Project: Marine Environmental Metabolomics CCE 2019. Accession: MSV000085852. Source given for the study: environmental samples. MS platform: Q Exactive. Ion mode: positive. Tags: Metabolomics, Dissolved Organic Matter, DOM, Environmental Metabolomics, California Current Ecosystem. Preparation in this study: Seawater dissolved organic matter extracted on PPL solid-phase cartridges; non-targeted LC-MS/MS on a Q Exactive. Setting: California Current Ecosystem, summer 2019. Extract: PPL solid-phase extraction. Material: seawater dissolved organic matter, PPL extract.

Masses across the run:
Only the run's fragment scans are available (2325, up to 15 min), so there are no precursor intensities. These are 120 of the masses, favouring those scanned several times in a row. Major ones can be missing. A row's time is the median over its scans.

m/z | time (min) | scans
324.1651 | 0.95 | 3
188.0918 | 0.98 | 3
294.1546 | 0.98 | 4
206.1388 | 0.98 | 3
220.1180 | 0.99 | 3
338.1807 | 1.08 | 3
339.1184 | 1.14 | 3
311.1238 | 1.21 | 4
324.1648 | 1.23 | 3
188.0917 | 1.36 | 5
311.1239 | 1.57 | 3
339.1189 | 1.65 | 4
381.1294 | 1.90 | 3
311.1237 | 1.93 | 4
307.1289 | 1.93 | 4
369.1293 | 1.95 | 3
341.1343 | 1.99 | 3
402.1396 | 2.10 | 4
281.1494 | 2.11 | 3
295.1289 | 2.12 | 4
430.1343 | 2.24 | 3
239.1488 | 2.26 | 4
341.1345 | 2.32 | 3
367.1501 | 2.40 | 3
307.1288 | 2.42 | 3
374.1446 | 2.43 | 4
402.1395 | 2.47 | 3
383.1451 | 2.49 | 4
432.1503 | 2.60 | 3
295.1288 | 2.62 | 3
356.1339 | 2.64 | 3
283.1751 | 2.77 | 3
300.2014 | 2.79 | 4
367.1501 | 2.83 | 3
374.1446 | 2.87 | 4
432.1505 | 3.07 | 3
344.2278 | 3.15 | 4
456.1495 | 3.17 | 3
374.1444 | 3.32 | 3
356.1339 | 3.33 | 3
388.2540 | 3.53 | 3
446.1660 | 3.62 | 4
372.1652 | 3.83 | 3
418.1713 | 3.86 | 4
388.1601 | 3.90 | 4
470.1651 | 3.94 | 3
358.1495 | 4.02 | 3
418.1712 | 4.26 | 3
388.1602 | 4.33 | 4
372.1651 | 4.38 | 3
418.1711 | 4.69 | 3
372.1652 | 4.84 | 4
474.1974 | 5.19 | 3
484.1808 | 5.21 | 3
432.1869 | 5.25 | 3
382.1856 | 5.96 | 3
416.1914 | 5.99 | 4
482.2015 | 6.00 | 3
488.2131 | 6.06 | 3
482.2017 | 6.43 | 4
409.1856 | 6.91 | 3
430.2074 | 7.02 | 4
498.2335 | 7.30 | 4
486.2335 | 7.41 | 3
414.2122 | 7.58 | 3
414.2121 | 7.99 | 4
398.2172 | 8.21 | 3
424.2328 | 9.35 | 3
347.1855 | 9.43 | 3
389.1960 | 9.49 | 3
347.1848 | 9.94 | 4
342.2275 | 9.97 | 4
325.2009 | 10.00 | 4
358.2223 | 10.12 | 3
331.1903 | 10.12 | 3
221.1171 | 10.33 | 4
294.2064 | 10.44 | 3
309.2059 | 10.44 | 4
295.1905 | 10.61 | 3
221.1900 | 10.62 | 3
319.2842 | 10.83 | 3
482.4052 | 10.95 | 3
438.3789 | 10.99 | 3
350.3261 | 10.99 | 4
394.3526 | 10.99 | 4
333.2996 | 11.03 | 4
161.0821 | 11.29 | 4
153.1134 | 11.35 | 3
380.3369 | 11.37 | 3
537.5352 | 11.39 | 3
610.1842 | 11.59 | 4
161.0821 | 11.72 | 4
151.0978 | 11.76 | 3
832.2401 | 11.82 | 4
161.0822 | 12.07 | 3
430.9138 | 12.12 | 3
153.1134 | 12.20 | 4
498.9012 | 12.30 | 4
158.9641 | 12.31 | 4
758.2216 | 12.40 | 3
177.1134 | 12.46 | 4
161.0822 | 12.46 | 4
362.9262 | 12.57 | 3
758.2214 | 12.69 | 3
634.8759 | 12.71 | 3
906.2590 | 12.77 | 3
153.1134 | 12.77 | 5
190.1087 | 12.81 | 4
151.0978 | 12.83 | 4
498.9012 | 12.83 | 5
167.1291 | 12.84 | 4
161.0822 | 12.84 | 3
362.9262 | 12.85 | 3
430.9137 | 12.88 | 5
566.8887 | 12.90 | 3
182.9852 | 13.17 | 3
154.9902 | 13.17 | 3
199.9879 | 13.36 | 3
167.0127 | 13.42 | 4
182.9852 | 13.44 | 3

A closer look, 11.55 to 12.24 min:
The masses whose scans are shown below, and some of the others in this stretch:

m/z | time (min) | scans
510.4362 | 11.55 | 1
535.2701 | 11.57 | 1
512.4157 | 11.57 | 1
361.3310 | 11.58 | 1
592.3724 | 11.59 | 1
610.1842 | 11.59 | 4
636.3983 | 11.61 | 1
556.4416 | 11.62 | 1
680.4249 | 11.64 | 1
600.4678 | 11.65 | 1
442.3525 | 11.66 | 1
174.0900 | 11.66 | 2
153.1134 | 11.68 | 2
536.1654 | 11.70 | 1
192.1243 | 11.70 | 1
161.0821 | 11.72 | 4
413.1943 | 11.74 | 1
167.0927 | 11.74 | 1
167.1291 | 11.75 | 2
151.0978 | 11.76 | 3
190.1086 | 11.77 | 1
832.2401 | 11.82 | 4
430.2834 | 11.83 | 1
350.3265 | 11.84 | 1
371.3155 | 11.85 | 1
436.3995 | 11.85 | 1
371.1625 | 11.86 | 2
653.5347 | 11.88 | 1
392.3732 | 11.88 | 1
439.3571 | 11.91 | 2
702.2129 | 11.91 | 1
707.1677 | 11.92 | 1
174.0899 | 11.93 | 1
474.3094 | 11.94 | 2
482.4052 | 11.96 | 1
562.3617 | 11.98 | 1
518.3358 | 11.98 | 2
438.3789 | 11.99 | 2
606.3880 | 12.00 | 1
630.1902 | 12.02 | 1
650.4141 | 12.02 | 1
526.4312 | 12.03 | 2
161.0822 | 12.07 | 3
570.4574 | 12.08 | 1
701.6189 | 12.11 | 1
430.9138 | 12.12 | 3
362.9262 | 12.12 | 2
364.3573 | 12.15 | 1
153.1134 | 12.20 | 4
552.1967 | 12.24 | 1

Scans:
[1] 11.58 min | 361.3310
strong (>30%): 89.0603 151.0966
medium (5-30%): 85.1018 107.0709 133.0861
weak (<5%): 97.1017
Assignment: [M+H]+ of C21H44O4; probably 2-[2-(2-pentadecoxyethoxy)ethoxy]ethanol, CCCCCCCCCCCCCCCOCCOCCOCCO or a near isomer. Class: Organooxygen compounds.
Fragment ions:
- m/z 85.1018 C6H13+
- m/z 107.0709 C4H11O3+
- m/z 151.0966 C6H15O4+

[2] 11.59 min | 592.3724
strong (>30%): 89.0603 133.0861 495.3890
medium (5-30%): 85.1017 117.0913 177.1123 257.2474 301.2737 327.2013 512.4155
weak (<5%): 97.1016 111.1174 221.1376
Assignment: [M+NH4]+ of C26H54O11S; a weak lead is CCCCCCCCCCCCOCCOCCOCCOCCOCCOCCOCCOS(=O)(=O)O or something close to it. Class: Organic sulfuric acids and derivatives.
Fragment ions:
- m/z 85.1017 C6H13+
- m/z 89.0603 C4H9O2+
- m/z 97.1016 C7H13+
- m/z 117.0913 C6H13O2+
- m/z 133.0861 C6H13O3+
- m/z 177.1123 C8H17O4+

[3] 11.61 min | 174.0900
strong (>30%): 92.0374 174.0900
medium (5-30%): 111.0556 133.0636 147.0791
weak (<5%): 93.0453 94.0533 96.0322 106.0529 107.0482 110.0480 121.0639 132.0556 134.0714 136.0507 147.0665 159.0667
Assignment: Losses from the precursor: HCN to 147.0791. Fragments with one fitting formula: 134.0714 C7H8N3+.

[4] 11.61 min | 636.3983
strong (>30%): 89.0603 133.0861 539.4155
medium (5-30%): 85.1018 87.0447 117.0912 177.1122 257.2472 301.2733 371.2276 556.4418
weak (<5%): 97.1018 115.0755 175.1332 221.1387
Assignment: [M+NH4]+ of C28H58O12S; probably CCCCCCCCCCCCOCCOCCOCCOCCOCCOCCOCCOCCOS(=O)(=O)O or a near isomer. Class: Organic sulfuric acids and derivatives.
Fragment ions:
- m/z 85.1018 C6H13+
- m/z 87.0447 C4H7O2+
- m/z 89.0603 C4H9O2+
- m/z 97.1018 C7H13+
- m/z 115.0755 C6H11O2+
- m/z 117.0912 C6H13O2+
- m/z 133.0861 C6H13O3+
- m/z 177.1122 C8H17O4+

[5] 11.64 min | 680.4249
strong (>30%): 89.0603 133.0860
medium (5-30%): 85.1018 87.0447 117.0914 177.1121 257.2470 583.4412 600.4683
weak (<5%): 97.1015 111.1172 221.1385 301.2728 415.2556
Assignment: [M+NH4]+ of C30H62O13S; a weak lead is CCCCCCCCCCCCOCCOCCOCCOCCOCCOCCOCCOCCOCCOS(=O)(=O)O or something close to it. Class: Organic sulfuric acids and derivatives.
Fragment ions:
- m/z 85.1018 C6H13+
- m/z 87.0447 C4H7O2+
- m/z 89.0603 C4H9O2+
- m/z 97.1015 C7H13+
- m/z 117.0914 C6H13O2+
- m/z 133.0860 C6H13O3+
- m/z 177.1121 C8H17O4+
- m/z 415.2556 C18H39O10+

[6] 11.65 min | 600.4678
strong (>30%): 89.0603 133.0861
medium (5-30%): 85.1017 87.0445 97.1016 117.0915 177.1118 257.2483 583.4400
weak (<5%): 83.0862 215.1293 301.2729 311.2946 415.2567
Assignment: [M+NH4]+ of C30H62O10; a weak lead is CCCCCCCCCCOCC(C)OCC(C)OCCOCCOCCOCCOCCOCCOCCO or something close to it. Class: Organooxygen compounds.
Candidates for C30H62O10 [M+NH4]+, with the chance of each:
- CCCCCCCCCCOCC(C)OCC(C)OCCOCCOCCOCCOCCOCCOCCO 0.31
- Polidocanol, CCCCCCCCCCCCOCCOCCOCCOCCOCCOCCOCCOCCOCCO 0.03
- other 0.66
Fragment ions:
- m/z 85.1017 C6H13+
- m/z 87.0445 C4H7O2+
- m/z 89.0603 C4H9O2+
- m/z 97.1016 C7H13+
- m/z 117.0915 C6H13O2+
- m/z 133.0861 C6H13O3+
- m/z 177.1118 C8H17O4+
- m/z 257.2483 C16H33O2+

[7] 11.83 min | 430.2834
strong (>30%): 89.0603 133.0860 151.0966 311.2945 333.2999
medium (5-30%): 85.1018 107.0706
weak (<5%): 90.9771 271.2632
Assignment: [M+NH4]+ of C19H40O7S; probably 2-[2-(2-tridecoxyethoxy)ethoxy]ethyl hydrogen sulfate, CCCCCCCCCCCCCOCCOCCOCCOS(=O)(=O)O or a near isomer. Class: Organic sulfuric acids and derivatives.
Fragment ions:
- m/z 85.1018 C6H13+
- m/z 89.0603 C4H9O2+
- m/z 107.0706 C4H11O3+
- m/z 133.0860 C6H13O3+
- m/z 151.0966 C6H15O4+

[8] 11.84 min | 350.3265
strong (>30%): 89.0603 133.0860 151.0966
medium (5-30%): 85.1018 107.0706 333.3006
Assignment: [M+NH4]+ of C19H40O4; a weak lead is 2-[2-(2-tridecoxyethoxy)ethoxy]ethanol, CCCCCCCCCCCCCOCCOCCOCCO or something close to it. Class: Organooxygen compounds.
Fragment ions:
- m/z 85.1018 C6H13+
- m/z 107.0706 C4H11O3+
- m/z 151.0966 C6H15O4+
- m/z 333.3006 C19H41O4+ (NH3 lost)

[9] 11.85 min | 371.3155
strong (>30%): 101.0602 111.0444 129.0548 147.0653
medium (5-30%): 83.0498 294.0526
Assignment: Likely Di(2-ethylhexyl) adipate, CCCCC(CC)COC(=O)CCCCC(=O)OCC(CC)CCCC (C22H42O4, [M+H]+). Class: Fatty Acyls.
Candidates for C22H42O4 [M+H]+, with the chance of each:
- Di(2-ethylhexyl) adipate, CCCCC(CC)COC(=O)CCCCC(=O)OCC(CC)CCCC 0.71
- bis(2,2,4-trimethylpentyl) hexanedioate, CC(C)CC(C)(C)COC(=O)CCCCC(=O)OCC(C)(C)CC(C)C 0.05
- Dioctyl adipate, CCCCCCCCOC(=O)CCCCC(=O)OCCCCCCCC 0.04
- other 0.20
Fragment ions:
- m/z 83.0498 C5H7O+
- m/z 101.0602 C5H9O2+
- m/z 111.0444 C6H7O2+
- m/z 129.0548 C6H9O3+
- m/z 147.0653 C6H11O4+

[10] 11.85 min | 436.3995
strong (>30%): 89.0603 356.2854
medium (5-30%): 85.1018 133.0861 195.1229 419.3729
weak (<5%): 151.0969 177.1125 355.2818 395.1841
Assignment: Likely formula C24H50O5 ([M+NH4]+, ion C24H54NO5+).

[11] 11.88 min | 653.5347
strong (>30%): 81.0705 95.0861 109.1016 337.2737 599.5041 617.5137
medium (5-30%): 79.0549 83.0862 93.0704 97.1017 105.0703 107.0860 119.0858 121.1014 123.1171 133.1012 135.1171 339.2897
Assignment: Best ion formula, uncertain: C39H73O7+.
Fragment ions:
- m/z 79.0549 C6H7+
- m/z 81.0705 C6H9+
- m/z 83.0862 C6H11+
- m/z 93.0704 C7H9+
- m/z 95.0861 C7H11+
- m/z 97.1017 C7H13+
- m/z 105.0703 C8H9+
- m/z 107.0860 C8H11+
- m/z 109.1016 C8H13+
- m/z 119.0858 C9H11+
- m/z 121.1014 C9H13+
- m/z 123.1171 C9H15+
- m/z 133.1012 C10H13+
- m/z 135.1171 C10H15+
- m/z 339.2897 C21H39O3+
- m/z 599.5041 C39H67O4+ (3 H2O lost)

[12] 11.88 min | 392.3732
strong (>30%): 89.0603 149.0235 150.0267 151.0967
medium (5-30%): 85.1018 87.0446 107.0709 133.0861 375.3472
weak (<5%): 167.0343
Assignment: Likely formula C22H46O4 ([M+NH4]+, ion C22H50NO4+).
Candidates for C22H46O4 [M+NH4]+, with the chance of each:
- 2-[2-(2-hexadecoxyethoxy)ethoxy]ethanol, CCCCCCCCCCCCCCCCOCCOCCOCCO 0.52
- 2-[2-[2-(2-hexyldecoxy)ethoxy]ethoxy]ethanol, CCCCCCCCC(CCCCCC)COCCOCCOCCO 0.04
- CC(C)CCCCCCCCCCCCCOCCOCCOCCO (in silico) 0.03
- other 0.41
Fragment ions:
- m/z 85.1018 C6H13+
- m/z 87.0446 C4H7O2+
- m/z 107.0709 C4H11O3+
- m/z 151.0967 C6H15O4+
- m/z 375.3472 C22H47O4+ (NH3 lost)

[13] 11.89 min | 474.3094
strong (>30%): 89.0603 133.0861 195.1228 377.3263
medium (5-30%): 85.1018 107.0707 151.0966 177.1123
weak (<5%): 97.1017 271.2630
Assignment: [M+NH4]+ of C21H44O8S; a weak lead is CCCCCCCCCCCCCOCCOCCOCCOCCOS(=O)(=O)O or something close to it. Class: Organic sulfuric acids and derivatives.
Fragment ions:
- m/z 85.1018 C6H13+
- m/z 89.0603 C4H9O2+
- m/z 107.0707 C4H11O3+
- m/z 133.0861 C6H13O3+
- m/z 151.0966 C6H15O4+
- m/z 177.1123 C8H17O4+
- m/z 195.1228 C8H19O5+

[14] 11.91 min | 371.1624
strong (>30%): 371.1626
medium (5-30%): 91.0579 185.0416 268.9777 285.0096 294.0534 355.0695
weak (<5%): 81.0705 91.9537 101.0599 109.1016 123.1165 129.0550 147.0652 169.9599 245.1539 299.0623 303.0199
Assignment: Reads as siloxane background ion.

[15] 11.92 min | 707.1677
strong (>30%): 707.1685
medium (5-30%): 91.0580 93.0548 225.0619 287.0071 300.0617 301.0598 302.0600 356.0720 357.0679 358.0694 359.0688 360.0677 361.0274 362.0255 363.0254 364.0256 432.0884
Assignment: Fragments with one fitting formula: 93.0548 C3H9O3+.

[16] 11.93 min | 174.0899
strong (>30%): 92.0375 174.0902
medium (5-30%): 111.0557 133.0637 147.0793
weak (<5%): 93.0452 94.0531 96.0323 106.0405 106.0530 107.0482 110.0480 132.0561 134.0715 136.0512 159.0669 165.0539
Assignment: Losses from the precursor: HCN to 147.0793. Fragments with one fitting formula: 134.0715 C7H8N3+, 132.0561 C7H6N3+.

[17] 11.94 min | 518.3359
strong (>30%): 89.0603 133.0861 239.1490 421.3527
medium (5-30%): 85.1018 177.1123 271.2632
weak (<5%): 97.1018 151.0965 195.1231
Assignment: [M+NH4]+ of C23H48O9S; probably CCCCCCCCCCCCCOCCOCCOCCOCCOCCOS(=O)(=O)O or a near isomer. Class: Organic sulfuric acids and derivatives.
Fragment ions:
- m/z 85.1018 C6H13+
- m/z 89.0603 C4H9O2+
- m/z 133.0861 C6H13O3+
- m/z 151.0965 C6H15O4+
- m/z 177.1123 C8H17O4+
- m/z 195.1231 C8H19O5+
- m/z 239.1490 C10H23O6+
- m/z 271.2632 C17H35O2+
- m/z 421.3527 C23H49O6+ (H3NO3S lost)

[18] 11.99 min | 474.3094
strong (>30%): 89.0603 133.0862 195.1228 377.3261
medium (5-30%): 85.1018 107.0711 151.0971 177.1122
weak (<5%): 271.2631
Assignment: Ion formula C21H48NO8S+; adduct and structure open. Class: Organic sulfuric acids and derivatives.
Fragment ions:
- m/z 85.1018 C6H13+
- m/z 89.0603 C4H9O2+
- m/z 107.0711 C4H11O3+
- m/z 133.0862 C6H13O3+
- m/z 151.0971 C6H15O4+
- m/z 177.1122 C8H17O4+
- m/z 195.1228 C8H19O5+

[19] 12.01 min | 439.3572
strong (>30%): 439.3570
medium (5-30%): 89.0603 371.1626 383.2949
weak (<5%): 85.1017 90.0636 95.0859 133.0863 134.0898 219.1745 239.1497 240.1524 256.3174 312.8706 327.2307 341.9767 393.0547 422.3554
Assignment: Tentatively Cornusalterin L, CC(C)=CC1CC(C2CCC3(C)C4=CCC5C(C)(C)C(=O)CCC5(C)C4CCC23C)CO1 (C30H46O2, [M+H]+).
Candidates for C30H46O2 [M+H]+, with the chance of each:
- Cornusalterin L, CC(C)=CC1CC(C2CCC3(C)C4=CCC5C(C)(C)C(=O)CCC5(C)C4CCC23C)CO1 0.58
- other 0.42
Fragment ions:
- m/z 85.1017 C6H13+
- m/z 95.0859 C7H11+
- m/z 219.1745 C15H23O+
- m/z 240.1524 C17H20O+•
- m/z 383.2949 C26H39O2+ (C4H8 lost)
- m/z 422.3554 C30H46O+•
- m/z 439.3570 C30H47O2+ precursor

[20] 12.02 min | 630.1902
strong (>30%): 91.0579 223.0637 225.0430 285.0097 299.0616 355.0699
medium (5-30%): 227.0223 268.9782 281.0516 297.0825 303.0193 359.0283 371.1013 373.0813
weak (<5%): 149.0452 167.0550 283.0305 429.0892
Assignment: Reads as siloxane background ion.

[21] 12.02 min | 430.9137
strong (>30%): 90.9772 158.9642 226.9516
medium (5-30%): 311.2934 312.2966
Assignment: Reads as salt cluster ion.

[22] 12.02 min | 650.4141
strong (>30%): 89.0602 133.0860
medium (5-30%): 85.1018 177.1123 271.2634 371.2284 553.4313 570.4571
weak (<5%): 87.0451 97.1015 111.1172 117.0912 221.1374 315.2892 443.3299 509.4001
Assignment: [M+NH4]+ of C29H60O12S; a weak lead is CCCCCCCCCCCCCOCCOCCOCCOCCOCCOCCOCCOCCOS(=O)(=O)O or something close to it. Class: Organic sulfuric acids and derivatives.
Candidates for C29H60O12S [M+NH4]+, with the chance of each:
- CCCCCCCCCCCCCOCCOCCOCCOCCOCCOCCOCCOCCOS(=O)(=O)O 0.40
- other 0.60
Fragment ions:
- m/z 85.1018 C6H13+
- m/z 89.0602 C4H9O2+
- m/z 97.1015 C7H13+
- m/z 111.1172 C8H15+
- m/z 117.0912 C6H13O2+
- m/z 133.0860 C6H13O3+
- m/z 177.1123 C8H17O4+
- m/z 271.2634 C17H35O2+
- m/z 371.2284 C16H35O9+
- m/z 553.4313 C29H61O9+ (H3NO3S lost)

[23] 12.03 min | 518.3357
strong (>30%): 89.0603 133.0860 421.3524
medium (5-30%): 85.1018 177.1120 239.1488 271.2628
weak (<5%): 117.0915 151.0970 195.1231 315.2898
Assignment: [M+NH4]+ of C23H48O9S; probably CCCCCCCCCCCCCOCCOCCOCCOCCOCCOS(=O)(=O)O or a near isomer. Class: Organic sulfuric acids and derivatives.
Fragment ions:
- m/z 85.1018 C6H13+
- m/z 89.0603 C4H9O2+
- m/z 133.0860 C6H13O3+
- m/z 151.0970 C6H15O4+
- m/z 177.1120 C8H17O4+

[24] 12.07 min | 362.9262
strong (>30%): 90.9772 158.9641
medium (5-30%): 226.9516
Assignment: Reads as salt cluster ion.

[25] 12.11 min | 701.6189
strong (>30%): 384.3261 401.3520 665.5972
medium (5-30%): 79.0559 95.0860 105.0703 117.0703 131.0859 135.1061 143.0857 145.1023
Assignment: [M+H]+ of C44H80N2O4; a weak lead is CCCCCCC(O)CCCCCCCCCCC(=O)NCc1cccc(CNC(=O)CCCCCCCCCCC(O)CCCCCC)c1 or something close to it. Class: Fatty Acyls.
Fragment ions:
- m/z 95.0860 C7H11+
- m/z 105.0703 C8H9+
- m/z 117.0703 C9H9+
- m/z 131.0859 C10H11+
- m/z 143.0857 C11H11+
- m/z 145.1023 C11H13+

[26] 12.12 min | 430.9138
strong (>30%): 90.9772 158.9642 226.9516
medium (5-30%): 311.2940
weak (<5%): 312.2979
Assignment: Reads as salt cluster ion.

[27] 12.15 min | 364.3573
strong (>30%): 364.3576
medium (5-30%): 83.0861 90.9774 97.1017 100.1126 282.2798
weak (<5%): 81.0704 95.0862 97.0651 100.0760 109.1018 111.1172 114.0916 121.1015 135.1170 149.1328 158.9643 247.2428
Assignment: Likely formula C24H45NO ([M+H]+, ion C24H46NO+).
Fragment ions:
- m/z 81.0704 C6H9+
- m/z 83.0861 C6H11+
- m/z 95.0862 C7H11+
- m/z 97.0651 C6H9O+
- m/z 97.1017 C7H13+
- m/z 100.0760 C5H10NO+
- m/z 100.1126 C6H14N+
- m/z 109.1018 C8H13+
- m/z 111.1172 C8H15+
- m/z 114.0916 C6H12NO+
- m/z 121.1015 C9H13+
- m/z 135.1170 C10H15+
- m/z 149.1328 C11H17+
- m/z 247.2428 C18H31+
- m/z 282.2798 C18H36NO+ (C6H10 lost)
- m/z 364.3576 C24H46NO+ precursor

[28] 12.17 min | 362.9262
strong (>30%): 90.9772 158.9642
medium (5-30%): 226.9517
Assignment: Reads as salt cluster ion.

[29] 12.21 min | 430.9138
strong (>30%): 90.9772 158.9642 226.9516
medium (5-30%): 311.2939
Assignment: Reads as salt cluster ion.

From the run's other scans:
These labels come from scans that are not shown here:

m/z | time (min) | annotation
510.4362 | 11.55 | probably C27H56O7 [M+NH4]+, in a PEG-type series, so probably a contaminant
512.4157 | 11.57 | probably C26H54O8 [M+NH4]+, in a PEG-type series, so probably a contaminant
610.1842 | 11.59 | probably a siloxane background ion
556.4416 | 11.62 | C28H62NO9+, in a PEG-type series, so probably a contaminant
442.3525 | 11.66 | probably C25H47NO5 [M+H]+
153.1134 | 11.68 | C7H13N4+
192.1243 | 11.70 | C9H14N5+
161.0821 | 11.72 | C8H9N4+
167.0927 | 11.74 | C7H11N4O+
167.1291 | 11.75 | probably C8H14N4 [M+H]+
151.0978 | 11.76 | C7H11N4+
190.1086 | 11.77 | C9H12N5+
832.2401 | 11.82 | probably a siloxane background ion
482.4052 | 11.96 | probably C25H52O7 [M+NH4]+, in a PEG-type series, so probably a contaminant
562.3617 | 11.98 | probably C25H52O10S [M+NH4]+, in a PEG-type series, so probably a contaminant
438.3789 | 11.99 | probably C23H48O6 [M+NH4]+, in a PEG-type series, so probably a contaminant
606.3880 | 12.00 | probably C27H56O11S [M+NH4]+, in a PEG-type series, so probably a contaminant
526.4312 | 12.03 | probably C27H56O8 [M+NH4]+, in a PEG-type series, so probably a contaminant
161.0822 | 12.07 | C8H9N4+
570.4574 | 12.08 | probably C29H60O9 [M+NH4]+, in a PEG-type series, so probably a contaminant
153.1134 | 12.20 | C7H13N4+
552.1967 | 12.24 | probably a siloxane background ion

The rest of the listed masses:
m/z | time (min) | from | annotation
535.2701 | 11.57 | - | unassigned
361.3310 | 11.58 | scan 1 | likely 2-[2-(2-pentadecoxyethoxy)ethoxy]ethanol or an isomer, C21H44O4 [M+H]+, usually a lab contaminant
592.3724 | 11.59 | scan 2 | tentatively CCCCCCCCCCCCOCCOCCOCCOCCOCCOCCOCCOS(=O)(=O)O or an isomer, C26H54O11S [M+NH4]+, usually a lab contaminant
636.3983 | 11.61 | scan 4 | likely CCCCCCCCCCCCOCCOCCOCCOCCOCCOCCOCCOCCOS(=O)(=O)O or an isomer, C28H58O12S [M+NH4]+, usually a lab contaminant
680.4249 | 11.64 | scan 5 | tentatively CCCCCCCCCCCCOCCOCCOCCOCCOCCOCCOCCOCCOCCOS(=O)(=O)O or an isomer, C30H62O13S [M+NH4]+, usually a lab contaminant
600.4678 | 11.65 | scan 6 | tentatively CCCCCCCCCCOCC(C)OCC(C)OCCOCCOCCOCCOCCOCCOCCO or an isomer, C30H62O10 [M+NH4]+, usually a lab contaminant
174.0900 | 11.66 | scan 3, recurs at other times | unassigned (perhaps background, or a peak's tail)
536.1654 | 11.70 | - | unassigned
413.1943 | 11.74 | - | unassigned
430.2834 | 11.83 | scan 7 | likely 2-[2-(2-tridecoxyethoxy)ethoxy]ethyl hydrogen sulfate or an isomer, C19H40O7S [M+NH4]+, usually a lab contaminant
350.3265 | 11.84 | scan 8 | tentatively 2-[2-(2-tridecoxyethoxy)ethoxy]ethanol or an isomer, C19H40O4 [M+NH4]+, usually a lab contaminant
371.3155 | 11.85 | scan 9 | likely Di(2-ethylhexyl) adipate, C22H42O4 [M+H]+, usually a lab contaminant
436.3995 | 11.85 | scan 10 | probably C24H50O5 [M+NH4]+
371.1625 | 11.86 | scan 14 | probably a siloxane background ion
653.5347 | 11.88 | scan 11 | tentatively C39H73O7+
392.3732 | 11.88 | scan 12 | probably C22H46O4 [M+NH4]+
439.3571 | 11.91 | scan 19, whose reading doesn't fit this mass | unassigned
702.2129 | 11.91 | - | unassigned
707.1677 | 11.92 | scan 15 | unassigned
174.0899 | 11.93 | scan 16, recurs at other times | unassigned (perhaps background, or a peak's tail)
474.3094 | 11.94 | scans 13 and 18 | tentatively CCCCCCCCCCCCCOCCOCCOCCOCCOS(=O)(=O)O or an isomer, C21H44O8S [M+NH4]+, usually a lab contaminant
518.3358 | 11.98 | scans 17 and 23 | likely CCCCCCCCCCCCCOCCOCCOCCOCCOCCOS(=O)(=O)O or an isomer, C23H48O9S [M+NH4]+, usually a lab contaminant
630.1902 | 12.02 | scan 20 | probably a siloxane background ion
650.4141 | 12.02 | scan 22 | tentatively CCCCCCCCCCCCCOCCOCCOCCOCCOCCOCCOCCOCCOS(=O)(=O)O or an isomer, C29H60O12S [M+NH4]+, usually a lab contaminant
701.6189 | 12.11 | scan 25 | tentatively CCCCCCC(O)CCCCCCCCCCC(=O)NCc1cccc(CNC(=O)CCCCCCCCCCC(O)CCCCCC)c1 or an isomer, C44H80N2O4 [M+H]+, usually a lab contaminant
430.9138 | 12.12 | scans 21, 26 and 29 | probably a salt cluster ion
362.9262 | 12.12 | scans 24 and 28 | probably a salt cluster ion
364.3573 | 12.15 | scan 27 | probably C24H45NO [M+H]+